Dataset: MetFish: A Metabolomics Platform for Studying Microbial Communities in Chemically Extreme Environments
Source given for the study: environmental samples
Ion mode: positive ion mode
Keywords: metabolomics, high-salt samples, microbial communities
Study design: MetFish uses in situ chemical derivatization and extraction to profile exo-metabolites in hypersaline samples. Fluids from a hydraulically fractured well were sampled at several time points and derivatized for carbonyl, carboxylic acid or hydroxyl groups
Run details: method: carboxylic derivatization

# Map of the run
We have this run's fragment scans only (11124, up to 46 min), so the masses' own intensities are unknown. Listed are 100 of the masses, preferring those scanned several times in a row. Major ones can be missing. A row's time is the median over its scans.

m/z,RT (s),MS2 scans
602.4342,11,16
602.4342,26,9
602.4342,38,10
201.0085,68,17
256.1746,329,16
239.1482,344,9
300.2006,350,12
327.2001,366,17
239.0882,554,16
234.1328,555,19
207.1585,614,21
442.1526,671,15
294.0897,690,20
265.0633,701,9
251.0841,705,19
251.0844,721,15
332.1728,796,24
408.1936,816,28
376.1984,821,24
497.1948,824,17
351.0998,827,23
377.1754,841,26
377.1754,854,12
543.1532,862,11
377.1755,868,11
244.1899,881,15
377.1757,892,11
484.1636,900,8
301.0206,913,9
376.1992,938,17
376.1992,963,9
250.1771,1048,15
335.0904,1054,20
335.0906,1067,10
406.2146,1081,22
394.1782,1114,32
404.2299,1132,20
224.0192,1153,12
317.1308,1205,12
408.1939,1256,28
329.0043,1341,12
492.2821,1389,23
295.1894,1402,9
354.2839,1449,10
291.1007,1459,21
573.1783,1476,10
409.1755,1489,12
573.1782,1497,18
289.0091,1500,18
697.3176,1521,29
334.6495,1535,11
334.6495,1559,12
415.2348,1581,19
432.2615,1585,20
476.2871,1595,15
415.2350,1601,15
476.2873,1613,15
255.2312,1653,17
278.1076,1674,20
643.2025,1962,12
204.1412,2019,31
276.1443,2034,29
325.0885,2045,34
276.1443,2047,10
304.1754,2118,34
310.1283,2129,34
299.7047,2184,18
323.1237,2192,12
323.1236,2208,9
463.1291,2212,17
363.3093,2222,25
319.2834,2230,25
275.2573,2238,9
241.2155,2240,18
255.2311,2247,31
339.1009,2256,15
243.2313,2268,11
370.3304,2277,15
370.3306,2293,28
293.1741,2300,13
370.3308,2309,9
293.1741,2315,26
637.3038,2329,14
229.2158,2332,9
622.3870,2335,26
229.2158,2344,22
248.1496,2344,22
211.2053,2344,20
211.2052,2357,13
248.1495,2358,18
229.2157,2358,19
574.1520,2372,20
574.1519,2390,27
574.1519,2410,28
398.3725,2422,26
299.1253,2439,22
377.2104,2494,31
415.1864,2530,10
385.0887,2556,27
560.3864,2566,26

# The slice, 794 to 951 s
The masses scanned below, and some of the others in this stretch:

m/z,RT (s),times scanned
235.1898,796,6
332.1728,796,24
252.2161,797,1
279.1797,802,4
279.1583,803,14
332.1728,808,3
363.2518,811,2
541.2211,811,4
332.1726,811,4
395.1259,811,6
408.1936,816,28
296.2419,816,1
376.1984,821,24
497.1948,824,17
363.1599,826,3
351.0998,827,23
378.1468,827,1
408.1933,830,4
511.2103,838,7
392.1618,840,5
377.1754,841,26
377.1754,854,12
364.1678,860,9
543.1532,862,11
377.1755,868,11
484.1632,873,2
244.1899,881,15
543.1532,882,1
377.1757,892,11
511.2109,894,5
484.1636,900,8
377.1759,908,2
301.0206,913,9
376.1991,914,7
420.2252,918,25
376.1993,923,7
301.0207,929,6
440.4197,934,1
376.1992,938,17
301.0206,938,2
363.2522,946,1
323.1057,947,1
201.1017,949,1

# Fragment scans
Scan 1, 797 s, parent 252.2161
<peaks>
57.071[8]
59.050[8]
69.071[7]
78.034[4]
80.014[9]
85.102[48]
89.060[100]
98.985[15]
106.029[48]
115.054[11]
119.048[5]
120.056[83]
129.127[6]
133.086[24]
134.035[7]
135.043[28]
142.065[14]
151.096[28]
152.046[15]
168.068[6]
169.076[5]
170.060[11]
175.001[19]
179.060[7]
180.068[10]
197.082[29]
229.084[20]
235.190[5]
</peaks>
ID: Likely formula C12H26O4 ([M+NH4]+, ion C12H30NO4+).

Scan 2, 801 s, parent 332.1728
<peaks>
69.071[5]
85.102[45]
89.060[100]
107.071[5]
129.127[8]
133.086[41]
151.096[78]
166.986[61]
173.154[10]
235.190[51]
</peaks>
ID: Likely formula C12H26O7S ([M+NH4]+, ion C12H30NO7S+). Confidence 0.93.
Peaks:
  69.071 C5H9+
  85.102 C6H13+
  89.060 C4H9O2+
  107.071 C4H11O3+
  129.127 C8H17O+
  133.086 C6H13O3+
  151.096 C6H15O4+ (C6H15NO3S lost)
  173.154 C10H21O2+
  235.190 C12H27O4+ (H3NO3S lost)
Ranked candidates for C12H26O7S [M+NH4]+:
  2-[2-(2-hexoxyethoxy)ethoxy]ethyl hydrogen sulfate, CCCCCCOCCOCCOCCOS(=O)(=O)O (52%)
  something else (48%)

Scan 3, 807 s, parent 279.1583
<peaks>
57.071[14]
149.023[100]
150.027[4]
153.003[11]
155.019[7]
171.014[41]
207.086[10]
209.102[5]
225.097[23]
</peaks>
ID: Likely formula C16H22O4 ([M+H]+, ion C16H23O4+). Confidence 0.99.
Peaks:
  57.071 C4H9+
  149.023 C8H5O3+ (C8H18O lost)

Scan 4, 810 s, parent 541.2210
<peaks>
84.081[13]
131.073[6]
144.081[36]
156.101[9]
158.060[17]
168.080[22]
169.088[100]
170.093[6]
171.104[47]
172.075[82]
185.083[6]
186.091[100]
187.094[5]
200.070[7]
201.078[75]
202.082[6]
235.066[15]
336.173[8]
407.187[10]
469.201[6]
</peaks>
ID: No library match. No formula scored well. Fragments with one fitting formula: 144.081 C10H10N+, 84.081 C5H10N+.

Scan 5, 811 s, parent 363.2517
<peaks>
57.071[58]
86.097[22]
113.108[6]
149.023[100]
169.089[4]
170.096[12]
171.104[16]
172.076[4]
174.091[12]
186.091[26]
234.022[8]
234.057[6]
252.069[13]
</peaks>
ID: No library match. No formula scored well. Fragments with one fitting formula: 170.096 C12H12N+, 113.108 C6H13N2+, 86.097 C5H12N+, 57.071 C4H9+.

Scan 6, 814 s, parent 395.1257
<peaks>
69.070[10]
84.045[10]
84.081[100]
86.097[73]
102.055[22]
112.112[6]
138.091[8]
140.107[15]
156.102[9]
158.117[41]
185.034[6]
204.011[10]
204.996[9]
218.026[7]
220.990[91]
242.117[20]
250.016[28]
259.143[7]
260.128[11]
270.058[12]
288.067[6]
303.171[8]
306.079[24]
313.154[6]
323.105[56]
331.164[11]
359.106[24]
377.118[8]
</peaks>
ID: Likely formula C18H22N2O6S ([M+H]+, ion C18H23N2O6S+). Confidence 0.88.
Peaks:
  69.070 C5H9+
  84.045 C4H6NO+
  84.081 C5H10N+
  86.097 C5H12N+
  102.055 C4H8NO2+
  112.112 C7H14N+
  138.091 C8H12NO+
  140.107 C8H14NO+
  156.102 C8H14NO2+
  158.117 C8H16NO2+
  204.011 C10H6NO2S+ (C8H17NO4 lost)
  218.026 C11H8NO2S+ (C7H15NO4 lost)
  242.117 C15H16NO2+ (C3H7NO4S lost)
  250.016 C11H8NO4S+ (C7H15NO2 lost)
  260.128 C15H18NO3+ (C3H5NO3S lost)
  270.058 C15H12NO2S+
  303.171 C17H23N2O3+ (CO3S lost)
  306.079 C15H16NO4S+ (C3H7NO2 lost)
  313.154 C18H21N2O3+ (H2O3S lost)
  323.105 C15H19N2O4S+ (C3H4O2 lost)
  359.106 C18H19N2O4S+ (2 H2O lost)
  377.118 C18H21N2O5S+ (H2O lost)

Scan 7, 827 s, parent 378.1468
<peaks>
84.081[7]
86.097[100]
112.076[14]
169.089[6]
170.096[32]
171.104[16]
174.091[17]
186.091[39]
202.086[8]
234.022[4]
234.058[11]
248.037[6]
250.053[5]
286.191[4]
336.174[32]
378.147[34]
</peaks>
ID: Tentative composition C18H24N3O4S+. Confidence 0.69.
Peaks:
  84.081 C5H10N+
  86.097 C5H12N+
  112.076 C6H10NO+
  170.096 C12H12N+
  171.104 C12H13N+•
  174.091 C11H12NO+
  186.091 C12H12NO+ (C6H12N2O3S lost)
  202.086 C12H12NO2+ (C6H12N2O2S lost)
  234.022 C11H8NO3S+ (C7H16N2O lost)
  234.058 C12H12NO2S+ (C6H12N2O2 lost)
  250.053 C12H12NO3S+ (C6H12N2O lost)
  286.191 C17H24N3O+ (CO3S lost)
  378.147 precursor

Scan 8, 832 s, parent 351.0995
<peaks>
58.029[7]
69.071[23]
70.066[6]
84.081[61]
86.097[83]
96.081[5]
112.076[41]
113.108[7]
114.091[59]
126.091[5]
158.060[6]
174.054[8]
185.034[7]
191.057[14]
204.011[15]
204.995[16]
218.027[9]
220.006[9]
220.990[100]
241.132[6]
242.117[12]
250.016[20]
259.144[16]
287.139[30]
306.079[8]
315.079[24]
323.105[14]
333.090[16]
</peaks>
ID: Likely formula C16H18N2O5S ([M+H]+, ion C16H19N2O5S+). Confidence 0.93. Class: Naphthalenes.
Peaks:
  58.029 C2H4NO+
  69.071 C5H9+
  70.066 C4H8N+
  84.081 C5H10N+
  86.097 C5H12N+
  96.081 C6H10N+
  112.076 C6H10NO+
  113.108 C6H13N2+
  114.091 C6H12NO+
  126.091 C7H12NO+
  158.060 C10H8NO+ (C6H11NO4S lost)
  174.054 C10H8NO2+ (C6H11NO3S lost)
  191.057 C10H9NO3+•
  204.011 C10H6NO2S+ (C6H13NO3 lost)
  218.027 C11H8NO2S+ (C5H11NO3 lost)
  242.117 C15H16NO2+ (CH3NO3S lost)
  250.016 C11H8NO4S+ (C5H11NO lost)
  259.144 C15H19N2O2+ (CO3S lost)
  287.139 C16H19N2O3+ (O2S lost)
  306.079 C15H16NO4S+ (CH3NO lost)
  315.079 C16H15N2O3S+ (2 H2O lost)
  323.105 C15H19N2O4S+ (CO lost)
  333.090 C16H17N2O4S+ (H2O lost)

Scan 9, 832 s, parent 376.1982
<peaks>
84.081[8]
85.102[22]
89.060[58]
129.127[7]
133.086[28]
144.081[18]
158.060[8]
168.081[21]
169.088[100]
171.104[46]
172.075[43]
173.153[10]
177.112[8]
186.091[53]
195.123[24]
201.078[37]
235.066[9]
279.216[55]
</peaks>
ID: Composition C14H34NO8S+; not identified further. Confidence 0.92.
Peaks:
  85.102 C6H13+
  89.060 C4H9O2+
  129.127 C8H17O+
  133.086 C6H13O3+
  158.060 C10H8NO+
  168.081 C12H10N+
  169.088 C12H11N+•
  171.104 C12H13N+•
  172.075 C11H10NO+
  173.153 C10H21O2+
  177.112 C8H17O4+
  186.091 C12H12NO+
  195.123 C8H19O5+ (C6H15NO3S lost)
  279.216 C14H31O5+ (H3NO3S lost)

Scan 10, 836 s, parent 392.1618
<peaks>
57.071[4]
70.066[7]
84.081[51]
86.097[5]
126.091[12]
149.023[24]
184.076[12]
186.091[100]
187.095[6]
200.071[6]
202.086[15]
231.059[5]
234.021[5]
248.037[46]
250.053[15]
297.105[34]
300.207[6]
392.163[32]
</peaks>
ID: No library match. No formula scored well. Fragments with one fitting formula: 126.091 C7H12NO+, 86.097 C5H12N+, 84.081 C5H10N+, 70.066 C4H8N+. Possible markers: 84.081 (lysine or pipecolate immonium).

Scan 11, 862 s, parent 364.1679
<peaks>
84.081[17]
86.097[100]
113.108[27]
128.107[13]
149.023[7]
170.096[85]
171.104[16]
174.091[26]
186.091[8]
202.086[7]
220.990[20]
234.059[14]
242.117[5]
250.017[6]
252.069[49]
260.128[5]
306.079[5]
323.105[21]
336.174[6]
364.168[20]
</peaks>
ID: Likely formula C18H25N3O3S ([M+H]+, ion C18H26N3O3S+). Confidence 0.80.
Peaks:
  84.081 C5H10N+
  86.097 C5H12N+
  113.108 C6H13N2+
  128.107 C7H14NO+
  149.023 C8H5O3+
  170.096 C12H12N+ (C6H14N2O3S lost)
  171.104 C12H13N+•
  174.091 C11H12NO+ (C7H14N2O2S lost)
  186.091 C12H12NO+ (C6H14N2O2S lost)
  202.086 C12H12NO2+ (C6H14N2OS lost)
  234.059 C12H12NO2S+ (C6H14N2O lost)
  252.069 C12H14NO3S+ (C6H12N2 lost)
  260.128 C15H18NO3+ (C3H8N2S lost)
  336.174 C17H26N3O2S+ (CO lost)
  364.168 precursor

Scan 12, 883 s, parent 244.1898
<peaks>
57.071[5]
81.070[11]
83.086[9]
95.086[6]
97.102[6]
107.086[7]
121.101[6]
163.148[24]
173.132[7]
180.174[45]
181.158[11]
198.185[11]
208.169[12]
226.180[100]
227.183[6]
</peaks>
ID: Likely formula C13H25NO3 ([M+H]+, ion C13H26NO3+). Confidence 0.99.
Peaks:
  57.071 C4H9+ (C9H17NO3 lost)
  81.070 C6H9+ (C7H17NO3 lost)
  83.086 C6H11+ (C7H15NO3 lost)
  95.086 C7H11+ (C6H15NO3 lost)
  97.102 C7H13+ (C6H13NO3 lost)
  107.086 C8H11+
  121.101 C9H13+
  163.148 C12H19+
  173.132 C13H17+
  180.174 C12H22N+ (CH2O2 + H2O lost)
  181.158 C12H21O+ (CH5NO2 lost)
  198.185 C12H24NO+ (CH2O2 lost)
  208.169 C13H22NO+ (2 H2O lost)
  226.180 C13H24NO2+ (H2O lost)
Ranked candidates for C13H25NO3 [M+H]+:
  13-amino-13-oxotridecanoic acid, NC(=O)CCCCCCCCCCCC(=O)O (in silico) (21%)
  something else (79%)

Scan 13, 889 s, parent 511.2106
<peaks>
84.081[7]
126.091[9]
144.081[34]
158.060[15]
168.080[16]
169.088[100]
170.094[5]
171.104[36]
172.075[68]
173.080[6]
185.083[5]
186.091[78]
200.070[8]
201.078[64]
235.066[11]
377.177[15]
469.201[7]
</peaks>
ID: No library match. No formula scored well. Fragments with one fitting formula: 144.081 C10H10N+, 126.091 C7H12NO+, 84.081 C5H10N+.

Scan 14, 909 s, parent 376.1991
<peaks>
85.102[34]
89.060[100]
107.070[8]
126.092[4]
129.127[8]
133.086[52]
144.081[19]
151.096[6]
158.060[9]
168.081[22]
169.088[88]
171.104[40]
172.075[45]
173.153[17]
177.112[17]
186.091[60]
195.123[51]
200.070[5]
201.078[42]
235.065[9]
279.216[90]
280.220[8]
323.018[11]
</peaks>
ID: Composition C14H34NO8S+; not identified further. Confidence 0.92.
Peaks:
  85.102 C6H13+
  89.060 C4H9O2+
  107.070 C4H11O3+
  129.127 C8H17O+
  133.086 C6H13O3+
  151.096 C6H15O4+
  158.060 C10H8NO+
  168.081 C12H10N+
  169.088 C12H11N+•
  171.104 C12H13N+•
  172.075 C11H10NO+
  173.153 C10H21O2+
  177.112 C8H17O4+
  186.091 C12H12NO+
  195.123 C8H19O5+ (C6H15NO3S lost)
  279.216 C14H31O5+ (H3NO3S lost)

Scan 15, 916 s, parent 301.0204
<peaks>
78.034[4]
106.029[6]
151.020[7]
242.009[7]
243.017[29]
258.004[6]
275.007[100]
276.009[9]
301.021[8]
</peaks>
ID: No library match. Candidate ion formulas, none certain: C13H9N4OS2+, score 0.52. If right, neutral C13H8N4OS2, [M+H]+. If C13H9N4OS2+: fragment formulas: 275.007 C11H7N4OS2+, 106.029 C6H4NO+, 78.034 C5H4N+.

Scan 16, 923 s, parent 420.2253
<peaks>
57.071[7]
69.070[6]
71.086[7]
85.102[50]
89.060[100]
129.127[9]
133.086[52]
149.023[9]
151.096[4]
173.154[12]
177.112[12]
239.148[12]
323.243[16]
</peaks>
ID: Tentatively CCCCCCOCCOCCOCCOCCOCCOS(=O)(=O)O (C16H34O9S, [M+NH4]+). Confidence 0.54.
Peaks:
  57.071 C4H9+
  69.070 C5H9+
  71.086 C5H11+
  85.102 C6H13+
  89.060 C4H9O2+
  129.127 C8H17O+
  133.086 C6H13O3+
  149.023 C8H5O3+
  151.096 C6H15O4+
  173.154 C10H21O2+
  177.112 C8H17O4+
  239.148 C10H23O6+ (C6H15NO3S lost)
  323.243 C16H35O6+ (H3NO3S lost)
Ranked candidates for C16H34O9S [M+NH4]+:
  CCCCCCOCCOCCOCCOCCOCCOS(=O)(=O)O (54%)
  something else (46%)

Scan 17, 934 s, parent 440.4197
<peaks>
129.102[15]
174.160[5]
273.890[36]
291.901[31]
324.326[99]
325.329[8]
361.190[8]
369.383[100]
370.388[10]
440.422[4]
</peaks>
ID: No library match. No formula scored well. Fragments with one fitting formula: 174.160 C8H20N3O+, 129.102 C6H13N2O+.

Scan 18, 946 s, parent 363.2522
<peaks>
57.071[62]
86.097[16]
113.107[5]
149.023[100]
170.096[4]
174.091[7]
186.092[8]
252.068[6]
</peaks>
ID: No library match. No formula scored well. Fragments with one fitting formula: 86.097 C5H12N+, 57.071 C4H9+. Possible markers: 86.097 (leucine or isoleucine immonium).

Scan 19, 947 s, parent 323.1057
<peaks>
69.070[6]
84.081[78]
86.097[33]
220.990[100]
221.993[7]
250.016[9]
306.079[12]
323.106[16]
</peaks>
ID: Likely formula C15H18N2O4S ([M+H]+, ion C15H19N2O4S+). Confidence 0.71.
Peaks:
  69.070 C5H9+
  84.081 C5H10N+
  86.097 C5H12N+
  250.016 C11H8NO4S+ (C4H11N lost)
  306.079 C15H16NO4S+ (NH3 lost)
  323.106 precursor

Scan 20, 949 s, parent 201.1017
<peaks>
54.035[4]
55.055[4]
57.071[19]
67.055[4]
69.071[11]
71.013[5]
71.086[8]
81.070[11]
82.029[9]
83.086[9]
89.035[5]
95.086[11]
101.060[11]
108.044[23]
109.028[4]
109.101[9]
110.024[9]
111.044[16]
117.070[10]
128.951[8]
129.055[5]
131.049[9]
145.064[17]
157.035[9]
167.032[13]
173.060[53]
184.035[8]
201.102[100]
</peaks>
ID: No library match. No formula scored well. Fragments with one fitting formula: 117.070 C9H9+, 109.101 C8H13+, 108.044 C6H6NO+, 95.086 C7H11+, 83.086 C6H11+, 82.029 C4H4NO+, 81.070 C6H9+, 71.086 C5H11+, 69.071 C5H9+, 67.055 C5H7+, 57.071 C4H9+, 55.055 C4H7+, 54.035 C3H4N+.

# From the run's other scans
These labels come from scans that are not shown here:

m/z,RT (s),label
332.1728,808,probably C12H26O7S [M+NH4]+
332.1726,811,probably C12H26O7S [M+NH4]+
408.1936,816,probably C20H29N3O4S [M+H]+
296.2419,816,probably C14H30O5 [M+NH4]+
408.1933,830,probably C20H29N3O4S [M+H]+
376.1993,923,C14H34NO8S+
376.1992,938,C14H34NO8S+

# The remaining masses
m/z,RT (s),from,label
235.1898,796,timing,probably [M+H]+ of the molecule that gives 252.2161 (C12H26O4)
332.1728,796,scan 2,probably C12H26O7S [M+NH4]+
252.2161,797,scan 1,probably C12H26O4 [M+NH4]+
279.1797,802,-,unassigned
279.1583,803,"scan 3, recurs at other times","probably C16H22O4 [M+H]+ (perhaps background, or a peak's tail)"
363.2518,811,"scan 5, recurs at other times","unassigned (perhaps background, or a peak's tail)"
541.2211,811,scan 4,unassigned
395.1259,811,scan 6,probably C18H22N2O6S [M+H]+
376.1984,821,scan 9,C14H34NO8S+
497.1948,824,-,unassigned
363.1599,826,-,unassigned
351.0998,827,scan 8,probably C16H18N2O5S [M+H]+
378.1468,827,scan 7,tentatively C18H24N3O4S+
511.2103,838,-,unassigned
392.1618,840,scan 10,unassigned
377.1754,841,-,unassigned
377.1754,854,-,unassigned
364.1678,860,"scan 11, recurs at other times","probably C18H25N3O3S [M+H]+ (perhaps background, or a peak's tail)"
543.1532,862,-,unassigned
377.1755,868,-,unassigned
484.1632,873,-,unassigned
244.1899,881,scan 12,probably C13H25NO3 [M+H]+
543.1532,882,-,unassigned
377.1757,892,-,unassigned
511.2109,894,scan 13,unassigned
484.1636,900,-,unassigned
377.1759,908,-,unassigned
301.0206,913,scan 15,unassigned
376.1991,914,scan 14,C14H34NO8S+
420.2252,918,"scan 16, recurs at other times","tentatively CCCCCCOCCOCCOCCOCCOCCOS(=O)(=O)O, C16H34O9S [M+NH4]+, usually a lab contaminant (perhaps background, or a peak's tail)"
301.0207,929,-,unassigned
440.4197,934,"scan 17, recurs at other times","unassigned (perhaps background, or a peak's tail)"
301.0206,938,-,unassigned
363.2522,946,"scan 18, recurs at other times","unassigned (perhaps background, or a peak's tail)"
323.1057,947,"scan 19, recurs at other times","probably C15H18N2O4S [M+H]+ (perhaps background, or a peak's tail)"
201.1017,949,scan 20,unassigned

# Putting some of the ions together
- At 797 s, 2 masses probably come from one molecule, C12H26O4: 252.2161 [M+NH4]+ and 235.1898 [M+H]+.